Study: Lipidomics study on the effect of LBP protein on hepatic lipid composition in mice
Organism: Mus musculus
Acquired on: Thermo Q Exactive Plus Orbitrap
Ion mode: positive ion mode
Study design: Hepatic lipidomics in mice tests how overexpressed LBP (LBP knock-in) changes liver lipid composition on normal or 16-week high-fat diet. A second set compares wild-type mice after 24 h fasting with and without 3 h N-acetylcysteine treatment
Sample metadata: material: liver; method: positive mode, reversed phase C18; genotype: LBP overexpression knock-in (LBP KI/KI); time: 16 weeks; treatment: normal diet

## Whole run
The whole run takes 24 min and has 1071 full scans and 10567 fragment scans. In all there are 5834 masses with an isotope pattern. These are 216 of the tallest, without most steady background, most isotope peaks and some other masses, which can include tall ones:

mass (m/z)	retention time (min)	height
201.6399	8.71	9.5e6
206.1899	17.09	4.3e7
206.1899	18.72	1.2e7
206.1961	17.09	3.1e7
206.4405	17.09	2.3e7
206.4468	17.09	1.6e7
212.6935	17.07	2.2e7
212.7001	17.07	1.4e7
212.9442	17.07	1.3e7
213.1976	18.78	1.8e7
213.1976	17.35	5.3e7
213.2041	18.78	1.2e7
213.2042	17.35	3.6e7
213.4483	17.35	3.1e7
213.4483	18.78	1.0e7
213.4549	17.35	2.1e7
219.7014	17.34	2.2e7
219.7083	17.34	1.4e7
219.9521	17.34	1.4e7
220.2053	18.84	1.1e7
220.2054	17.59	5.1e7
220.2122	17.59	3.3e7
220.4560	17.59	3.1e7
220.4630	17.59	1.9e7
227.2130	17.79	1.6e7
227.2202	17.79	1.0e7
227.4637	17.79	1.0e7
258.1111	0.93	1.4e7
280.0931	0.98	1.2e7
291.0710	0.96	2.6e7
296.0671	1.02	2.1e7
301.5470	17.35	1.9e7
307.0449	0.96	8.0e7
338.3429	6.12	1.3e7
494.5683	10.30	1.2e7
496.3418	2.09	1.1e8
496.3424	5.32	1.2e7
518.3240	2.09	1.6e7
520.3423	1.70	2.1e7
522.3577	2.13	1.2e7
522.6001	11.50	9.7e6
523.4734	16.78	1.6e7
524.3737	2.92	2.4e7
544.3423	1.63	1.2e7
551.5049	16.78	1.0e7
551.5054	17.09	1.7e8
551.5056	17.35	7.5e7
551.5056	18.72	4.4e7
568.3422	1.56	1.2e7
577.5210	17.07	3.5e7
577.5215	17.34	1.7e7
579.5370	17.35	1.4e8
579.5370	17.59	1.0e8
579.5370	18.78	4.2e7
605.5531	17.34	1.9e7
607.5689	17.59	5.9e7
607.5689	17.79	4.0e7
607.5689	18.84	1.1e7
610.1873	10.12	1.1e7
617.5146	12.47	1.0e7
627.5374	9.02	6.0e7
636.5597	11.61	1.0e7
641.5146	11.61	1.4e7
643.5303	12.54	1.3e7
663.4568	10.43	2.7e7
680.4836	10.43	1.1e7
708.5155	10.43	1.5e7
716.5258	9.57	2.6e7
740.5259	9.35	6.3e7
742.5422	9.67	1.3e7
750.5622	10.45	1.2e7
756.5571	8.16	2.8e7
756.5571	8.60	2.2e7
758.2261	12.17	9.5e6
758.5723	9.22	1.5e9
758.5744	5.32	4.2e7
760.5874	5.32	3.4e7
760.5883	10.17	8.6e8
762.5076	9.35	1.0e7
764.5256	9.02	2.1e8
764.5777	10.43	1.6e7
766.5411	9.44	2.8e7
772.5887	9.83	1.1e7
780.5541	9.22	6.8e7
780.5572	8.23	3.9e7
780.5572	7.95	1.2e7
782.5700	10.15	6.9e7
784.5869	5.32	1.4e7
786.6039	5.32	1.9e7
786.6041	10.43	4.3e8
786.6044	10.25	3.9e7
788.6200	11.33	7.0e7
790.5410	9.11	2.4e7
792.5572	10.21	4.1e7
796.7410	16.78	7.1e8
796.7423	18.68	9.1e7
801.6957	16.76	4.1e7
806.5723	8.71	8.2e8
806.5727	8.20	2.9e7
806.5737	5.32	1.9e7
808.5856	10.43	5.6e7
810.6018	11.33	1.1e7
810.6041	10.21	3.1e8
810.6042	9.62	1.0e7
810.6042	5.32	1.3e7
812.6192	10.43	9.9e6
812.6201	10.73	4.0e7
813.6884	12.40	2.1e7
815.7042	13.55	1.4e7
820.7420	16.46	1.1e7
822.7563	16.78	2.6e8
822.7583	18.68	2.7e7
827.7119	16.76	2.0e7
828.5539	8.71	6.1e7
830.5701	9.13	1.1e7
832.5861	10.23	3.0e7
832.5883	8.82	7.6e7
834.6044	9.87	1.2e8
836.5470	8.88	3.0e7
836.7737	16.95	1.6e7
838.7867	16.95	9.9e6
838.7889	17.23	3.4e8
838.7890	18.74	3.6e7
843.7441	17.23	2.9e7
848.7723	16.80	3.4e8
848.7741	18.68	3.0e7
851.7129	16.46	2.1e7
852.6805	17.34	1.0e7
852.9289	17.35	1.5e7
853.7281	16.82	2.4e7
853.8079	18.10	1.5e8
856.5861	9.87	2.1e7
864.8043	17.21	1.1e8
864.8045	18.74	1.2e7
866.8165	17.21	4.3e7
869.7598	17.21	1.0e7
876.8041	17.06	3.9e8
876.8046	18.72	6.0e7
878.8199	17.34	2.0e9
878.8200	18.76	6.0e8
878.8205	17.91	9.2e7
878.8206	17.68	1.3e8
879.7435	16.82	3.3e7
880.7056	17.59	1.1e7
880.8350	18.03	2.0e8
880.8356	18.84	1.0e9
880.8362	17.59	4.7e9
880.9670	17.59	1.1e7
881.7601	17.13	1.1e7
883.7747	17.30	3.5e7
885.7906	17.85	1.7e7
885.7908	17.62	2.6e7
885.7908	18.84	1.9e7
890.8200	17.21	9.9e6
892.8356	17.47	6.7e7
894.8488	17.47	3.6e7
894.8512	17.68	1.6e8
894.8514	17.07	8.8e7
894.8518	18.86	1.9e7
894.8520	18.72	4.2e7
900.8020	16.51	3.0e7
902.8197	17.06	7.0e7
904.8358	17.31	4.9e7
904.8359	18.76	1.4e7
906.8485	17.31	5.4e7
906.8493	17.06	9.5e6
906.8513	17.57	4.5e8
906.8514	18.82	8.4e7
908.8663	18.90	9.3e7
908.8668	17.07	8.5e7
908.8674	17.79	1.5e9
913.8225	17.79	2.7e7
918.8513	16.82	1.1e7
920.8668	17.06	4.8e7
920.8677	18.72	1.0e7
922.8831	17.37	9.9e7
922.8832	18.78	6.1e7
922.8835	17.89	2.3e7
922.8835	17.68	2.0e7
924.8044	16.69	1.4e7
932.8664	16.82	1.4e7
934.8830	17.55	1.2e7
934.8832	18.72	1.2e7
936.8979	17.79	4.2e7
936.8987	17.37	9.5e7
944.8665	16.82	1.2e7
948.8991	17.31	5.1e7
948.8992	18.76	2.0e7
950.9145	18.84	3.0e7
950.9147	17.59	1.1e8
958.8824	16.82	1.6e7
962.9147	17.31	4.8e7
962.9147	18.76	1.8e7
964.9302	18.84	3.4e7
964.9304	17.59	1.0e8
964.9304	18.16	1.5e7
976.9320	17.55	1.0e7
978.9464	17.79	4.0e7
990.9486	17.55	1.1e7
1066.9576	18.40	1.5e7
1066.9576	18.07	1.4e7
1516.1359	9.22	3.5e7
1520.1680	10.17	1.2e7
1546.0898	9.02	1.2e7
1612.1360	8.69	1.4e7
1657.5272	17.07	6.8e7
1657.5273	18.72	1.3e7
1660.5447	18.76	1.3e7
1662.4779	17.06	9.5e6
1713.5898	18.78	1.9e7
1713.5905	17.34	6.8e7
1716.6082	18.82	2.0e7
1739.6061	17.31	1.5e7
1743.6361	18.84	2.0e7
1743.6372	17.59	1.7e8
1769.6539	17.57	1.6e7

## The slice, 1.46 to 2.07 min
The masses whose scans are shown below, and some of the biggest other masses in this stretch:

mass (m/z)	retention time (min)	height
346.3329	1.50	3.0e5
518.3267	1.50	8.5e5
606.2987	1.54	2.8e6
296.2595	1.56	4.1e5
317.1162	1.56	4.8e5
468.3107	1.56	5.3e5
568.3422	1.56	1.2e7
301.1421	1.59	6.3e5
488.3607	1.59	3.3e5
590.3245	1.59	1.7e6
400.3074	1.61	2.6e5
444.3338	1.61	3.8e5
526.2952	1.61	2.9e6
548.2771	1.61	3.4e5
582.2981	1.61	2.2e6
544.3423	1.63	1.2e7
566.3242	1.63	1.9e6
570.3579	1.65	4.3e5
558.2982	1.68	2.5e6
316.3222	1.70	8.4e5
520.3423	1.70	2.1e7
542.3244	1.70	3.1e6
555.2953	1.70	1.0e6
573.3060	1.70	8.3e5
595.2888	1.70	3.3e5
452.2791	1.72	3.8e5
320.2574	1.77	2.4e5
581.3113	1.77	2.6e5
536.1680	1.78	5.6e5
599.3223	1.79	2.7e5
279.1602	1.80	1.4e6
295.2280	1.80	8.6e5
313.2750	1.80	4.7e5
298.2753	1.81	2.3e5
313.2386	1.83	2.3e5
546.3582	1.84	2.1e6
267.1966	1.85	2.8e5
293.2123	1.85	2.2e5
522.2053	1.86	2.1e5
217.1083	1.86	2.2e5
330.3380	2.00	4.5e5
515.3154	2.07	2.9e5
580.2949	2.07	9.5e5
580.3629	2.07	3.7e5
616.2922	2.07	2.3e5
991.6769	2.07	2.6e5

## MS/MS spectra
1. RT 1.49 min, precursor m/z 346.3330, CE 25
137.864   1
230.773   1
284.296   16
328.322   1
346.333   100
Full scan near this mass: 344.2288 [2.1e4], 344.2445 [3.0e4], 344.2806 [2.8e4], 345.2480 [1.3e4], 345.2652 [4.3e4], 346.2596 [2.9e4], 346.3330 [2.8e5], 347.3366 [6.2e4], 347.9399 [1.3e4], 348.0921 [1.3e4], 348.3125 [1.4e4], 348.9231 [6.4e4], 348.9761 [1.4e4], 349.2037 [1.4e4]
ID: Composition C20H44NO3+; not identified further.
Peak assignments: 284.296 = C18H38NO+ | 346.333 = precursor

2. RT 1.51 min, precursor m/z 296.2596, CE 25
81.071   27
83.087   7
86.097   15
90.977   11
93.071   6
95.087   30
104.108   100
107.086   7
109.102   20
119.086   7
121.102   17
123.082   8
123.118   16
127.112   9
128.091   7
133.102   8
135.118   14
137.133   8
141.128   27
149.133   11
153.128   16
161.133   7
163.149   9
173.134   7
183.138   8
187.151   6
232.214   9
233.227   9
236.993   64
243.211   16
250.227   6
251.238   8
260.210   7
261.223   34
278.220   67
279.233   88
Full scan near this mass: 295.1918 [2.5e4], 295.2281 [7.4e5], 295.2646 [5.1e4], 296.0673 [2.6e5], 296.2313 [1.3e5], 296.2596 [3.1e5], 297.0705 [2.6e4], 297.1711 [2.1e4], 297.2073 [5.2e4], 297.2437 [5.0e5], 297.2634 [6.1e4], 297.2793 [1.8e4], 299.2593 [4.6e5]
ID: Composition C18H34NO2+; not identified further.
Peak assignments: 81.071 = C6H9+ | 83.087 = C6H11+ | 86.097 = C5H12N+ | 93.071 = C7H9+ | 95.087 = C7H11+ | 104.108 = C5H14NO+ | 107.086 = C8H11+ | 109.102 = C8H13+ | 119.086 = C9H11+ | 121.102 = C9H13+ | 123.082 = C8H11O+ | 123.118 = C9H15+ | 127.112 = C8H15O+ | 133.102 = C10H13+ | 135.118 = C10H15+ | 137.133 = C10H17+ | 141.128 = C9H17O+ | 149.133 = C11H17+ | 153.128 = C10H17O+ | 161.133 = C12H17+ | 163.149 = C12H19+ | 251.238 = C17H31O+ | 261.223 = C18H29O+

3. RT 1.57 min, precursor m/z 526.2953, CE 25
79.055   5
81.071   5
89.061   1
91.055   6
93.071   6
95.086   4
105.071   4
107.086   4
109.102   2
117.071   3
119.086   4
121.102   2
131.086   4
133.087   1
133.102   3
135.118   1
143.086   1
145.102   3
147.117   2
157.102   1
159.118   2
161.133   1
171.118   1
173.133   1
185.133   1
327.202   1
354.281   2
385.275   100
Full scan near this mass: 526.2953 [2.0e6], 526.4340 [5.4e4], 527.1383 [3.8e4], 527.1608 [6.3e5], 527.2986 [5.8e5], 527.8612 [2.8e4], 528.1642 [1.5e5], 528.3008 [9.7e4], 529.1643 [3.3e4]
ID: Lipid: LPE 22:6 (C27H44NO7P, [M+H]+). Double-bond position and branching are not determined.
Peak assignments: 79.055 = C6H7+ | 81.071 = C6H9+ | 91.055 = C7H7+ | 93.071 = C7H9+ | 95.086 = C7H11+ | 119.086 = C9H11+

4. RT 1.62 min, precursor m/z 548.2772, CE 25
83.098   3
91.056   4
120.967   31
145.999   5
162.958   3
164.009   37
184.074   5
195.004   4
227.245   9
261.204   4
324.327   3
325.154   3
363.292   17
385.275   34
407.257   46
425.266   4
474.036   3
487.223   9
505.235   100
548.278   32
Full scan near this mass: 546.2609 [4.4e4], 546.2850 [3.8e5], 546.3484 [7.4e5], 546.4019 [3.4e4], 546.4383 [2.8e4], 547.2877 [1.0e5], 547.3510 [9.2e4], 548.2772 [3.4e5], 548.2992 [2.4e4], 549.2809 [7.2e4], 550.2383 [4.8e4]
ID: Comes out with scan 3, and together they fit one molecule, C27H44NO7P, as [M+H]+ there and [M+Na]+ here. So this ion is probably C27H44NNaO7P+.
Peak assignments: 145.999 = C2H6NNaO3P+ | 164.009 = C2H8NNaO4P+ | 505.235 = C25H39NaO7P+ | 548.278 = precursor

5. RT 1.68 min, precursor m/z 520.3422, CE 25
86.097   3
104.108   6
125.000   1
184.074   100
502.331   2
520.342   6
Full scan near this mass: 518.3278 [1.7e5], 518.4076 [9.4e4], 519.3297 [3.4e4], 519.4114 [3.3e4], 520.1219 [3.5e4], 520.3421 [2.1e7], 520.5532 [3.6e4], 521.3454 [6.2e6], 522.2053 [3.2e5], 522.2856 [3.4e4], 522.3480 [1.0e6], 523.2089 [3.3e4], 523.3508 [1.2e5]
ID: lysophosphatidylcholine; LPC 18:2; C26H50NO7P; [M+H]+. Double-bond position and branching are not determined.
Peak assignments: 104.108 = C5H14NO+ | 184.074 = C5H15NO4P+ | 520.342 = precursor

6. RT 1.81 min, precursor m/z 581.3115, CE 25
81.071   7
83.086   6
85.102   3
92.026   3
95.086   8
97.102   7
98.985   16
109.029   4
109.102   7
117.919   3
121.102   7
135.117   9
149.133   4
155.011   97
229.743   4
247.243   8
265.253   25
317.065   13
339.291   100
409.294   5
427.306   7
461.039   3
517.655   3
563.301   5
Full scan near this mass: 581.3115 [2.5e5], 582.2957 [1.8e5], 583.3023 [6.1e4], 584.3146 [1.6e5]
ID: Composition C27H50O11P+; not identified further.

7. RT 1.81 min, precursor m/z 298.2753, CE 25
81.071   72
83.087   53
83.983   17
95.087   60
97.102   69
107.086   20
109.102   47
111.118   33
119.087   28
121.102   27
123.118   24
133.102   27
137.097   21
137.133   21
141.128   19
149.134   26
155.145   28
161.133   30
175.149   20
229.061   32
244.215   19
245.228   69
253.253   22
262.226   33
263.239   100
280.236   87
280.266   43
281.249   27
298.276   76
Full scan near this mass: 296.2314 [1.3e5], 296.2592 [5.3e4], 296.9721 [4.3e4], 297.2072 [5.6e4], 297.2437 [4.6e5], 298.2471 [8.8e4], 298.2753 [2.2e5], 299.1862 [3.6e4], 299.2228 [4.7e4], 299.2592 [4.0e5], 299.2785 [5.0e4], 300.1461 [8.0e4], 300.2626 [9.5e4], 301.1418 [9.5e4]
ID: Composition C18H36NO2+; not identified further.
Peak assignments: 81.071 = C6H9+ | 83.087 = C6H11+ | 95.087 = C7H11+ | 97.102 = C7H13+ | 107.086 = C8H11+ | 109.102 = C8H13+ | 111.118 = C8H15+ | 119.087 = C9H11+ | 121.102 = C9H13+ | 123.118 = C9H15+ | 133.102 = C10H13+ | 137.097 = C9H13O+ | 137.133 = C10H17+ | 141.128 = C9H17O+ | 149.134 = C11H17+ | 155.145 = C10H19O+ | 161.133 = C12H17+ | 245.228 = C18H29+ | 263.239 = C18H31O+ | 280.266 = C18H34NO+ | 298.276 = precursor

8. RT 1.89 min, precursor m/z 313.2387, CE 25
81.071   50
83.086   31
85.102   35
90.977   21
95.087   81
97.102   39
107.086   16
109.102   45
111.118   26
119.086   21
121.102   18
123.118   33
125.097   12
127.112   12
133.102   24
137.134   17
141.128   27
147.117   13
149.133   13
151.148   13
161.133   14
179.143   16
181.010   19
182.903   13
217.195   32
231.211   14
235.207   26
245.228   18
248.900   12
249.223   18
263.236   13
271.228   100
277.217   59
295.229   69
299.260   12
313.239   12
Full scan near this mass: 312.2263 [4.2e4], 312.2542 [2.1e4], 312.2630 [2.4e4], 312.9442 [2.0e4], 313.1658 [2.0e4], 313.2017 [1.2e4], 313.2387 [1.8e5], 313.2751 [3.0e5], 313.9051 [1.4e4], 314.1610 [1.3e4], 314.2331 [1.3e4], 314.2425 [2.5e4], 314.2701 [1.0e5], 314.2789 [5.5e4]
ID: Composition C18H33O4+; not identified further. The spectrum may be mixed.
Peak assignments: 81.071 = C6H9+ | 83.086 = C6H11+ | 85.102 = C6H13+ | 95.087 = C7H11+ | 97.102 = C7H13+ | 107.086 = C8H11+ | 109.102 = C8H13+ | 111.118 = C8H15+ | 119.086 = C9H11+ | 121.102 = C9H13+ | 123.118 = C9H15+ | 125.097 = C8H13O+ | 127.112 = C8H15O+ | 133.102 = C10H13+ | 137.134 = C10H17+ | 141.128 = C9H17O+ | 151.148 = C11H19+ | 161.133 = C12H17+ | 235.207 = C16H27O+ | 249.223 = C17H29O+ | 295.229 = C18H31O3+ | 313.239 = precursor

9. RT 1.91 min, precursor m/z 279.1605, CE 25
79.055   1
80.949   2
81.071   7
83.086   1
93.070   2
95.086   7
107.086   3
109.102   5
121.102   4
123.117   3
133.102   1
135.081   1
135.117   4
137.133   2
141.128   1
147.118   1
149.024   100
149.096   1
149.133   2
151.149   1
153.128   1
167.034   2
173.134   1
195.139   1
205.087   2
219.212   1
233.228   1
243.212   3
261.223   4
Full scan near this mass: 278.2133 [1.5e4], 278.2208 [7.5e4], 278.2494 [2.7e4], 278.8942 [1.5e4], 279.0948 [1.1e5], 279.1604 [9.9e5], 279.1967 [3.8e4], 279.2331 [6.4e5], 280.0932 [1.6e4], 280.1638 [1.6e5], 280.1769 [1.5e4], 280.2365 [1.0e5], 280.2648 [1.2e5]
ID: Ion C16H23O4+, likely [M+H]+ of C16H22O4; structure open.
Peak assignments: 81.071 = C6H9+ | 95.086 = C7H11+ | 109.102 = C8H13+ | 121.102 = C9H13+ | 149.024 = C8H5O3+

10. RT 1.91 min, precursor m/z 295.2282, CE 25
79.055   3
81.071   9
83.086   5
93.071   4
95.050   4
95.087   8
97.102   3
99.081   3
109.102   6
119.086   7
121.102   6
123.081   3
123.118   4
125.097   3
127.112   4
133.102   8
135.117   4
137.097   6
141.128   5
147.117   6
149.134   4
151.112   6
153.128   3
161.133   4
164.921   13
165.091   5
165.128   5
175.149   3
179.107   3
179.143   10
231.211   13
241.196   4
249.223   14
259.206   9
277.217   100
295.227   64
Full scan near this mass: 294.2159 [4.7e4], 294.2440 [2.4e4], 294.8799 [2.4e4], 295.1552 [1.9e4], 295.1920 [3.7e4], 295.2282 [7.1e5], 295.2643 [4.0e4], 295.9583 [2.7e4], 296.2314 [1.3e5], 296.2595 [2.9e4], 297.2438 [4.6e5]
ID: Mass differences fit CH2O2 to 249.223. Small ions: 133.102 C10H13+, 121.102 C9H13+, 119.086 C9H11+, 109.102 C8H13+, 95.087 C7H11+, 81.071 C6H9+.

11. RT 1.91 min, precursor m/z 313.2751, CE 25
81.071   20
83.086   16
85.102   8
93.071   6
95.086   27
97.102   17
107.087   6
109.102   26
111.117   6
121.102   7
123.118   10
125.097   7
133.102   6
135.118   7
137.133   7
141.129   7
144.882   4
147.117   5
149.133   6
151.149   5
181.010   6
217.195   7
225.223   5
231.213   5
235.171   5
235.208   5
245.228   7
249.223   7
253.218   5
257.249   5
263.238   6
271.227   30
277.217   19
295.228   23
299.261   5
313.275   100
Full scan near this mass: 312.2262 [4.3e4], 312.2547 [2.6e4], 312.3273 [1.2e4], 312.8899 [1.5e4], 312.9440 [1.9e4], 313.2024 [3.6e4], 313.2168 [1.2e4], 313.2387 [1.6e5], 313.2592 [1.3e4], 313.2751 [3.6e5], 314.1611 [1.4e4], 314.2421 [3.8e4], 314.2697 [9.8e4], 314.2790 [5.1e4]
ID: Composition C19H37O3+; not identified further.
Peak assignments: 81.071 = C6H9+ | 83.086 = C6H11+ | 85.102 = C6H13+ | 93.071 = C7H9+ | 95.086 = C7H11+ | 97.102 = C7H13+ | 107.087 = C8H11+ | 109.102 = C8H13+ | 111.117 = C8H15+ | 121.102 = C9H13+ | 123.118 = C9H15+ | 125.097 = C8H13O+ | 133.102 = C10H13+ | 135.118 = C10H15+ | 137.133 = C10H17+ | 141.129 = C9H17O+ | 147.117 = C11H15+ | 149.133 = C11H17+ | 151.149 = C11H19+ | 225.223 = C15H29O+ | 231.213 = C17H27+ | 235.208 = C16H27O+ | 245.228 = C18H29+ | 249.223 = C17H29O+ | 253.218 = C16H29O2+ | 257.249 = C16H33O2+ | 263.238 = C18H31O+ | 299.261 = C18H35O3+ | 313.275 = precursor

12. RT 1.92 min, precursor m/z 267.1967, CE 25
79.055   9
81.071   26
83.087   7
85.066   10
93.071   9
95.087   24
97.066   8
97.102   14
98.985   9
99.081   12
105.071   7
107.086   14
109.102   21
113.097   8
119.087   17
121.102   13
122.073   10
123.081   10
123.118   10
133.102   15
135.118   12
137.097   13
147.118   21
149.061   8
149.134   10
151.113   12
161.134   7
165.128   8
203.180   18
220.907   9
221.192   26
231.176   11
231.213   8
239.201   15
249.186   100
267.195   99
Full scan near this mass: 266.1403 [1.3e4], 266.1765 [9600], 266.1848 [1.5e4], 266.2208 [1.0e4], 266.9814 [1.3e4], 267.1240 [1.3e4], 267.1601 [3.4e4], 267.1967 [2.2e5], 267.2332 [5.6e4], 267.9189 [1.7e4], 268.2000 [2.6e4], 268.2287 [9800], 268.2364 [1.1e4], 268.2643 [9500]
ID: Mass differences fit 2 H2O to 231.176, CH2O2 to 221.192, CH2O2 + H2O to 203.180. Small ions: 161.134 C12H17+, 151.113 C10H15O+, 149.134 C11H17+, 147.118 C11H15+, 137.097 C9H13O+, 135.118 C10H15+, 133.102 C10H13+, 123.118 C9H15+, 123.081 C8H11O+, 121.102 C9H13+, 119.087 C9H11+, 113.097 C7H13O+, 109.102 C8H13+, 107.086 C8H11+, 105.071 C8H9+, 99.081 C6H11O+, 97.102 C7H13+, 97.066 C6H9O+, 95.087 C7H11+, 93.071 C7H9+, 85.066 C5H9O+, 83.087 C6H11+, 81.071 C6H9+, 79.055 C6H7+.

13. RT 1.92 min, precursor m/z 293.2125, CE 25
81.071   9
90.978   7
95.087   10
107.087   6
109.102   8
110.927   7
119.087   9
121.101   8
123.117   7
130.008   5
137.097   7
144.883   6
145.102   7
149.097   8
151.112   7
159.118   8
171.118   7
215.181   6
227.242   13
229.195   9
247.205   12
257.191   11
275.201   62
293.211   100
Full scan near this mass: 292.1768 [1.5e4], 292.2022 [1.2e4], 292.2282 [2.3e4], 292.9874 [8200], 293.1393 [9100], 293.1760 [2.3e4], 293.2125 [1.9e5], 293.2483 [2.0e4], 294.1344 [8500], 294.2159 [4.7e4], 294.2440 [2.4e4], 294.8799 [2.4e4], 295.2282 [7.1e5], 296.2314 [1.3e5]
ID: Small ions: 159.118 C12H15+, 145.102 C11H13+, 123.117 C9H15+, 119.087 C9H11+, 109.102 C8H13+, 107.087 C8H11+, 95.087 C7H11+, 81.071 C6H9+.

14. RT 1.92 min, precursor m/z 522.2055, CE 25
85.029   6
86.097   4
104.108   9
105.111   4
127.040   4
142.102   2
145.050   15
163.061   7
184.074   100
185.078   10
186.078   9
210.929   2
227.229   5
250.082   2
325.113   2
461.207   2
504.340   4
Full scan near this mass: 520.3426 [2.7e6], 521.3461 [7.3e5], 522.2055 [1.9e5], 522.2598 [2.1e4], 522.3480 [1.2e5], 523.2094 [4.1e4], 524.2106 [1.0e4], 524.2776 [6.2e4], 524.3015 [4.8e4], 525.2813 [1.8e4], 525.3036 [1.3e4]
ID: Small ions: 104.108 C5H14NO+, 85.029 C4H5O2+.

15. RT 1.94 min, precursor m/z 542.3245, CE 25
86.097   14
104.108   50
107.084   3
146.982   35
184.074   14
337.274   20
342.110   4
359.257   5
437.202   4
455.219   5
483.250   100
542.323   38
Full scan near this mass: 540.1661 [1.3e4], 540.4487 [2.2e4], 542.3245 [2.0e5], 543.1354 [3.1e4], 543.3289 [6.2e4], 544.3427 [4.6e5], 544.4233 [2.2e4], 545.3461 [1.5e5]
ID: This mass peaks at the same time as that of scan 5, and together they fit one molecule, C26H50NO7P, as [M+H]+ there and [M+Na]+ here. The ion is then C26H50NNaO7P+.
Peak assignments: 86.097 = C5H12N+ | 104.108 = C5H14NO+ | 146.982 = C2H5NaO4P+ | 337.274 = C19H38NaO3+ | 455.219 = C21H37NaO7P+ | 542.323 = precursor

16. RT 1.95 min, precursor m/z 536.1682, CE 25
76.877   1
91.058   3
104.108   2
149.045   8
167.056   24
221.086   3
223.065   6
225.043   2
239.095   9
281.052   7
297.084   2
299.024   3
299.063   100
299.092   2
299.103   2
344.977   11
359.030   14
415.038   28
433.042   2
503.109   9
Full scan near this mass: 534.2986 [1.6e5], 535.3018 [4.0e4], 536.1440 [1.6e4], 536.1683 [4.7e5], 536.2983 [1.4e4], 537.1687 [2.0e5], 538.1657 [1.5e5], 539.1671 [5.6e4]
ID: Likely siloxane background ion.

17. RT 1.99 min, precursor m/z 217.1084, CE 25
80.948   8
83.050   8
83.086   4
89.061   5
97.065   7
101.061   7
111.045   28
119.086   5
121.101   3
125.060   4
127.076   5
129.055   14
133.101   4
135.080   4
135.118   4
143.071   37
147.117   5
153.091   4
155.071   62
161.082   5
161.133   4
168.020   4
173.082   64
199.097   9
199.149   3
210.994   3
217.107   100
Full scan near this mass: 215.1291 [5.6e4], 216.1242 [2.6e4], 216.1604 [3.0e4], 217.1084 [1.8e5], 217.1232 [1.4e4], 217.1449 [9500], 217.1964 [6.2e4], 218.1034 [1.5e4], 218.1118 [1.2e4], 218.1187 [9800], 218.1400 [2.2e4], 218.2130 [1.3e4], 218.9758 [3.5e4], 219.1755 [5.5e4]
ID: Small ions: 111.045 C6H7O2+, 101.061 C5H9O2+, 97.065 C6H9O+, 89.061 C4H9O2+, 83.086 C6H11+, 83.050 C5H7O+.

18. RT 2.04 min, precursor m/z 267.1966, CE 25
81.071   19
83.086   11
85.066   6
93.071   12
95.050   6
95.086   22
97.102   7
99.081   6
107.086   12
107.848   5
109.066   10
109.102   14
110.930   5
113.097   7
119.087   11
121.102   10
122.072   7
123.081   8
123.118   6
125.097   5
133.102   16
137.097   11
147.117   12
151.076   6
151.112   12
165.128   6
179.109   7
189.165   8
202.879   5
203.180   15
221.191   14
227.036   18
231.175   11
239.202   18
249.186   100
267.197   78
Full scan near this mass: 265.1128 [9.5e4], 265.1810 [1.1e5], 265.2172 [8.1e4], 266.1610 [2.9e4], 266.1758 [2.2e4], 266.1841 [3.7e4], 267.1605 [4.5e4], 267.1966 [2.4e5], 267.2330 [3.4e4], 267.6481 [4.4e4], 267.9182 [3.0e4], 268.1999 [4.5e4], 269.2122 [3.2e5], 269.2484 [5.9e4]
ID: Composition C16H27O3+; not identified further.

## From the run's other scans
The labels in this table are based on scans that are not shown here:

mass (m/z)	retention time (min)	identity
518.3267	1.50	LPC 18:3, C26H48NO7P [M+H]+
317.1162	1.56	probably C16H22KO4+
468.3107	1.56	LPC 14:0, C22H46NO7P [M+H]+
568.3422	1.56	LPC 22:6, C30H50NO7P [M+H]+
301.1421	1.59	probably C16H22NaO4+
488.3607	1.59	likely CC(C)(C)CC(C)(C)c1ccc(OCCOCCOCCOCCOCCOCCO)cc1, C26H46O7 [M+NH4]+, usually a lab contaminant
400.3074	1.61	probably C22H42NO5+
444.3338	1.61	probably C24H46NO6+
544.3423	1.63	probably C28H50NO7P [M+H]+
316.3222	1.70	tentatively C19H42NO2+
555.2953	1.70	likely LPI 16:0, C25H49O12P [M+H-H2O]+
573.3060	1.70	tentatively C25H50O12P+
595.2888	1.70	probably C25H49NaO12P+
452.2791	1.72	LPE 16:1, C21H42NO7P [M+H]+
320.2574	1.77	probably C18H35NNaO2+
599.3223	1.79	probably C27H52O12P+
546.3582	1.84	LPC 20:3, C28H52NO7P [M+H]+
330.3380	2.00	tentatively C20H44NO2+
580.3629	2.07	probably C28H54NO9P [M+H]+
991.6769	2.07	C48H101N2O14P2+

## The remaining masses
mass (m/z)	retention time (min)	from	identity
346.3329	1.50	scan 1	C20H44NO3+
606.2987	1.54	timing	probably [M+K]+ of the molecule that gives 568.3422 (LPC 22:6)
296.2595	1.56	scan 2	C18H34NO2+
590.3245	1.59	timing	probably [M+Na]+ of the molecule that gives 568.3422 (LPC 22:6)
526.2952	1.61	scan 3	LPE 22:6, C27H44NO7P [M+H]+
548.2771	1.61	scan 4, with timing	probably [M+Na]+ of the molecule that gives 526.2952 (LPE 22:6)
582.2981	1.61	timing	probably [M+K]+ of the molecule that gives 544.3423 (C28H50NO7P)
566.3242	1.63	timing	probably [M+Na]+ of the molecule that gives 544.3423 (C28H50NO7P)
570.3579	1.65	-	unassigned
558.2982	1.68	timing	probably [M+K]+ of the molecule that gives 520.3423 (LPC 18:2)
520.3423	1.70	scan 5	LPC 18:2, C26H50NO7P [M+H]+
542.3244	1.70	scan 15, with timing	probably [M+Na]+ of the molecule that gives 520.3423 (LPC 18:2)
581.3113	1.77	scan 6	probably C27H50O11P+
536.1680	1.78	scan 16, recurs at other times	probably a siloxane background ion (perhaps background, or a peak's tail)
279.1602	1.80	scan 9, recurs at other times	probably C16H22O4 [M+H]+ (perhaps background, or a peak's tail)
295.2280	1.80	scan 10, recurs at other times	unassigned (perhaps background, or a peak's tail)
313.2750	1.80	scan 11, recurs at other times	C19H37O3+ (perhaps background, or a peak's tail)
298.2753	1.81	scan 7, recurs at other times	C18H36NO2+ (perhaps background, or a peak's tail)
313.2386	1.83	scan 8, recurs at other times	C18H33O4+ (the spectrum may be mixed) (perhaps background, or a peak's tail)
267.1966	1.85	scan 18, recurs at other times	probably C16H27O3+ (perhaps background, or a peak's tail)
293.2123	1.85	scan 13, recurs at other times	unassigned (perhaps background, or a peak's tail)
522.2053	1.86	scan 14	unassigned
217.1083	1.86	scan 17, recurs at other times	unassigned (perhaps background, or a peak's tail)
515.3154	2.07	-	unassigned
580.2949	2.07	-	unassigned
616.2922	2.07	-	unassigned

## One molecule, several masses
- At 1.56 min, 3 masses probably come from one molecule, LPC 22:6 (C30H50NO7P): 568.3422 [M+H]+, 590.3245 [M+Na]+ and 606.2987 [M+K]+.
- At 1.61 min, 2 masses probably come from one molecule, LPE 22:6 (C27H44NO7P): 526.2952 [M+H]+ and 548.2771 [M+Na]+.
- At 1.63 min, 3 masses probably come from one molecule, C28H50NO7P: 544.3423 [M+H]+, 566.3242 [M+Na]+ and 582.2981 [M+K]+.
- At 1.70 min, 3 masses probably come from one molecule, LPC 18:2 (C26H50NO7P): 520.3423 [M+H]+, 542.3244 [M+Na]+ and 558.2982 [M+K]+.